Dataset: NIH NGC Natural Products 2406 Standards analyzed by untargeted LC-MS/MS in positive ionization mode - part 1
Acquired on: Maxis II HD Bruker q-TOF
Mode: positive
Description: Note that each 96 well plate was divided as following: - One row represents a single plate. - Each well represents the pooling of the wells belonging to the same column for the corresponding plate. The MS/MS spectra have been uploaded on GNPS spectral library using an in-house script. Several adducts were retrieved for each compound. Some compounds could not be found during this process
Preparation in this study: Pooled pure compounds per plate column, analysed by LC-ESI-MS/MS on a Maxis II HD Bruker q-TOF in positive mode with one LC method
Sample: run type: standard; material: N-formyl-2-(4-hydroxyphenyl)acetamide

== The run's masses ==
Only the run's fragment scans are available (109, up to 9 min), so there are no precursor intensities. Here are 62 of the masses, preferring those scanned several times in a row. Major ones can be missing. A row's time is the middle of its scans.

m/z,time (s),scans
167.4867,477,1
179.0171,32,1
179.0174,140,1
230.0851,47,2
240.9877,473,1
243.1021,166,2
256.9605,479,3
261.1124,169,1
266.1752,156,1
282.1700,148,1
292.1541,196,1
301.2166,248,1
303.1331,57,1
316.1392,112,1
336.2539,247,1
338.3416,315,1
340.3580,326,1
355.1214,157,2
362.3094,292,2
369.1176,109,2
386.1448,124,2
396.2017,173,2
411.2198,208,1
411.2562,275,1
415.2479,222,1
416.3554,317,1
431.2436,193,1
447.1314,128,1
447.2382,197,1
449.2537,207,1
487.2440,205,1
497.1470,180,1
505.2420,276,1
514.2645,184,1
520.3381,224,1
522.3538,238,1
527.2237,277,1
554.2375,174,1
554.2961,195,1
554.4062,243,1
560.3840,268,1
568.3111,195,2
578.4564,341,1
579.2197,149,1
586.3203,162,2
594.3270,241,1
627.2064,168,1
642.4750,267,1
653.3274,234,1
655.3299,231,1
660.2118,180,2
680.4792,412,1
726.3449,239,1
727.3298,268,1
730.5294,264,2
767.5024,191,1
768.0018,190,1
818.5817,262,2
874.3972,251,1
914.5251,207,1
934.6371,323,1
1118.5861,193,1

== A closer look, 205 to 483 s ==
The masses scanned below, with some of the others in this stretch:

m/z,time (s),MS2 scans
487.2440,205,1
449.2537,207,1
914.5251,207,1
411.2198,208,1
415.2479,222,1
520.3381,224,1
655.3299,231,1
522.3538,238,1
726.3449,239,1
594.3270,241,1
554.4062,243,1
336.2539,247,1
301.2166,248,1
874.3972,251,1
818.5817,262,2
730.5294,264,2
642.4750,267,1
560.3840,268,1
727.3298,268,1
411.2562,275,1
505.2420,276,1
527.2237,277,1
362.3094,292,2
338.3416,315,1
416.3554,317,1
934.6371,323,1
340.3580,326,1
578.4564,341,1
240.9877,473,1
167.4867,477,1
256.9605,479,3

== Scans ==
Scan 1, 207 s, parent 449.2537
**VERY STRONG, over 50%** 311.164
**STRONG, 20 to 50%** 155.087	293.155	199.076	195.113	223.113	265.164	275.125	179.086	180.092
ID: Best ion formula, uncertain: C25H37O7+. This ion alone may not settle the call.
Peaks:
m/z 155.087 C12H11+
m/z 179.086 C14H11+
m/z 199.076 C13H11O2+
m/z 223.113 C16H15O+
m/z 265.164 C12H25O6+ (C13H12O lost)
m/z 275.125 C16H19O4+ (C9H18O3 lost)

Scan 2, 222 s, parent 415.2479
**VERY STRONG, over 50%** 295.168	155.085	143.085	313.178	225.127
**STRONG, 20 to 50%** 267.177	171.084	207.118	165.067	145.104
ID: Best ion formula, uncertain: C25H35O5+.
Peaks:
m/z 143.085 C11H11+
m/z 155.085 C12H11+
m/z 207.118 C16H15+
m/z 225.127 C16H17O+ (C9H18O4 lost)
m/z 267.177 C19H23O+ (C6H12O4 lost)
m/z 295.168 C20H23O2+ (C5H12O3 lost)
m/z 313.178 C20H25O3+ (C5H10O2 lost)

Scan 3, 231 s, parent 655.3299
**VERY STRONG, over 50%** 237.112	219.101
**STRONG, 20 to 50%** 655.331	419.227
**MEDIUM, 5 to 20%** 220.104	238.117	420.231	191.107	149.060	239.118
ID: Best ion formula, uncertain: C35H47N2O10+. This scan alone may not settle the call.
Peaks:
m/z 149.060 C9H9O2+
m/z 191.107 C12H15O2+
m/z 219.101 C13H15O3+
m/z 237.112 C13H17O4+

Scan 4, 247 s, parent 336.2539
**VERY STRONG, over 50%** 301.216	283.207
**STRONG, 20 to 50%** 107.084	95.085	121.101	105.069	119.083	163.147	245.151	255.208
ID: Likely formula C20H30O3 ([M+NH4]+, ion C20H34NO3+). Likely class: Prenol lipids.
Peaks:
m/z 95.085 C7H11+
m/z 105.069 C8H9+
m/z 107.084 C8H11+
m/z 121.101 C9H13+
m/z 163.147 C12H19+ (C8H15NO3 lost)
m/z 255.208 C19H27+
m/z 283.207 C20H27O+ (2 H2O + NH3 lost)
m/z 301.216 C20H29O2+ (H2O + NH3 lost)

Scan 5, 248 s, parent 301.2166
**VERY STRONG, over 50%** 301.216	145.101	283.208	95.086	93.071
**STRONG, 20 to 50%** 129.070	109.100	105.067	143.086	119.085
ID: Elutes with scan 4, and the two masses fit one molecule, C20H30O3, as [M+NH4]+ there and [M+H-H2O]+ here. That would make the ion C20H29O2+.
Peaks:
m/z 93.071 C7H9+
m/z 95.086 C7H11+
m/z 109.100 C8H13+ (C12H16O2 lost)
m/z 119.085 C9H11+ (C11H18O2 lost)
m/z 129.070 C10H9+ (C10H20O2 lost)
m/z 143.086 C11H11+ (C9H18O2 lost)
m/z 145.101 C11H13+ (C9H16O2 lost)
m/z 283.208 C20H27O+ (H2O lost)
m/z 301.216 C20H29O2+ precursor

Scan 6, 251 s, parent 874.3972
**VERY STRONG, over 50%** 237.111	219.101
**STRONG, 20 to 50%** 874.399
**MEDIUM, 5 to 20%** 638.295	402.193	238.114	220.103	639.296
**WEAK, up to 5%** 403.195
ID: Best ion formula, uncertain: C48H60NO14+. This scan alone may not settle the call.
Peaks:
m/z 219.101 C13H15O3+
m/z 237.111 C13H17O4+
m/z 638.295 C35H44NO10+
m/z 874.399 C48H60NO14+ precursor

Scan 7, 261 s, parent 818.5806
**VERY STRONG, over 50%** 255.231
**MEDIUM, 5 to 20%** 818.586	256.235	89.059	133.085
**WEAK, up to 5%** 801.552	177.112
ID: [M+NH4]+ of C40H80O15; probably CCCCCCCCCCCCCC(=O)OCCOCCOCCOCCOCCOCCOCCOCCOCCOCCOCCOCCOCCO or a near isomer. Likely class: Fatty Acyls.
Peaks:
m/z 89.059 C4H9O2+
m/z 133.085 C6H13O3+
m/z 255.231 C16H31O2+
m/z 818.586 C40H84NO15+ precursor

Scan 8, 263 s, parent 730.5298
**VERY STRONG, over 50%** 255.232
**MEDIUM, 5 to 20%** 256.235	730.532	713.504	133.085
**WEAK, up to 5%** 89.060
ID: [M+NH4]+ of C36H72O13; probably CCCCCCCCCCCCCC(=O)OCCOCCOCCOCCOCCOCCOCCOCCOCCOCCOCCO or a near isomer. Likely class: Fatty Acyls.
Peaks:
m/z 133.085 C6H13O3+
m/z 255.232 C16H31O2+
m/z 713.504 C36H73O13+ (NH3 lost)
m/z 730.532 C36H76NO13+ precursor

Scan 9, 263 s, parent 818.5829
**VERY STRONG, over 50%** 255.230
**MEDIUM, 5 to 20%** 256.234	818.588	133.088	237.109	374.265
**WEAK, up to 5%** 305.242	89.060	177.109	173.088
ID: [M+NH4]+ of C40H80O15; probably CCCCCCCCCCCCCC(=O)OCCOCCOCCOCCOCCOCCOCCOCCOCCOCCOCCOCCOCCO or a near isomer. Likely class: Fatty Acyls.
Peaks:
m/z 89.060 C4H9O2+
m/z 255.230 C16H31O2+
m/z 818.588 C40H84NO15+ precursor

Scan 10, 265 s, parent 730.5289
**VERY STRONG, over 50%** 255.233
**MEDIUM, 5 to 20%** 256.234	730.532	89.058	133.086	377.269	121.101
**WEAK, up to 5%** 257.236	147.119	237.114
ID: [M+NH4]+ of C36H72O13; probably CCCCCCCCCCCCCC(=O)OCCOCCOCCOCCOCCOCCOCCOCCOCCOCCOCCO or a near isomer. Likely class: Fatty Acyls. This scan alone may not settle the call.
Peaks:
m/z 89.058 C4H9O2+
m/z 121.101 C9H13+
m/z 133.086 C6H13O3+
m/z 237.114 C13H17O4+
m/z 255.233 C16H31O2+
m/z 377.269 C23H37O4+
m/z 730.532 C36H76NO13+ precursor

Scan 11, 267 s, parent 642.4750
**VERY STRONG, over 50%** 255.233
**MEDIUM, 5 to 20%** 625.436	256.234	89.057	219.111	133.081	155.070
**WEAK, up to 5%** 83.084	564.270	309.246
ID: [M+NH4]+ of C32H64O11; a weak lead is CCCCCCCCCCCCCC(=O)OCCOCCOCCOCCOCCOCCOCCOCCOCCO or something close to it. Likely class: Fatty Acyls.
Peaks:
m/z 83.084 C6H11+
m/z 155.070 C8H11O3+
m/z 255.233 C16H31O2+

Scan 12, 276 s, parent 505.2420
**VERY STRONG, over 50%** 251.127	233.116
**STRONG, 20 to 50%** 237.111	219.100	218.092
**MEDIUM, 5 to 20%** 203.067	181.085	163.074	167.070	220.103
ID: Best ion formula, uncertain: C27H37O9+.
Peaks:
m/z 163.074 C10H11O2+
m/z 167.070 C9H11O3+
m/z 181.085 C10H13O3+
m/z 219.100 C13H15O3+
m/z 233.116 C14H17O3+
m/z 237.111 C13H17O4+
m/z 251.127 C14H19O4+

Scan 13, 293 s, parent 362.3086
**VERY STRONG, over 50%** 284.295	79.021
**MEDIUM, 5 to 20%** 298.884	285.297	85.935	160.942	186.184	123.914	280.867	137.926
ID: Best ion formula, uncertain: C23H40NO2+. This scan alone may not settle the call.

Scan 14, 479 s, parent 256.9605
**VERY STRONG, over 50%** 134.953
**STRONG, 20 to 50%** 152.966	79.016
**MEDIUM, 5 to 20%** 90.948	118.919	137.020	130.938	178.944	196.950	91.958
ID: Reads as inorganic or metal-containing ion. This scan alone may not settle the call.

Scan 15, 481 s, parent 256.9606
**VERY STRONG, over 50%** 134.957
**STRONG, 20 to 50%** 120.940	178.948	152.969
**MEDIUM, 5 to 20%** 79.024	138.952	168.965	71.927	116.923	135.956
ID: Reads as inorganic or metal-containing ion.

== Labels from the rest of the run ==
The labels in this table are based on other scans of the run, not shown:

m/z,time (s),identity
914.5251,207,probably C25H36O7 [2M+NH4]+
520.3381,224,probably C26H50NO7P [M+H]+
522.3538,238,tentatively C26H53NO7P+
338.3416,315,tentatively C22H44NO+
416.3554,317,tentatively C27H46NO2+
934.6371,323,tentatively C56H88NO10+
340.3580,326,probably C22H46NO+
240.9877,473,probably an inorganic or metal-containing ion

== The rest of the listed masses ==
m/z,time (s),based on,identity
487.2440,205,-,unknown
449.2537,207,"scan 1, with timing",probably [M+H]+ of the molecule that gives 914.5251 (C25H36O7)
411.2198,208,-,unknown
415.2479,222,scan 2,tentatively C25H35O5+
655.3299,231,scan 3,tentatively C35H47N2O10+
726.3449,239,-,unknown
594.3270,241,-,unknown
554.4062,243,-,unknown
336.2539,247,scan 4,probably C20H30O3 [M+NH4]+
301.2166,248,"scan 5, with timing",probably [M+H-H2O]+ of the molecule that gives 336.2539 (C20H30O3)
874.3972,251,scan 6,tentatively C48H60NO14+
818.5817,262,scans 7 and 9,"likely CCCCCCCCCCCCCC(=O)OCCOCCOCCOCCOCCOCCOCCOCCOCCOCCOCCOCCOCCO or an isomer, C40H80O15 [M+NH4]+, usually a lab contaminant"
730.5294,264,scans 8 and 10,"likely CCCCCCCCCCCCCC(=O)OCCOCCOCCOCCOCCOCCOCCOCCOCCOCCOCCO or an isomer, C36H72O13 [M+NH4]+, usually a lab contaminant"
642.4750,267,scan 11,"tentatively CCCCCCCCCCCCCC(=O)OCCOCCOCCOCCOCCOCCOCCOCCOCCO or an isomer, C32H64O11 [M+NH4]+, usually a lab contaminant"
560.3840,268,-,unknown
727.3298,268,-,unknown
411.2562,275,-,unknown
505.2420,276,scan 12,tentatively C27H37O9+
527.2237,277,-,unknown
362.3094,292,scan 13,tentatively C23H40NO2+
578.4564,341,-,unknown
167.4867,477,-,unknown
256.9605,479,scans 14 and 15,probably an inorganic or metal-containing ion

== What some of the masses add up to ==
- At 207 s, 2 masses probably come from one molecule, C25H36O7: 914.5251 [2M+NH4]+ and 449.2537 [M+H]+.
- At 247 s, 2 masses probably come from one molecule, C20H30O3: 336.2539 [M+NH4]+ and 301.2166 [M+H-H2O]+.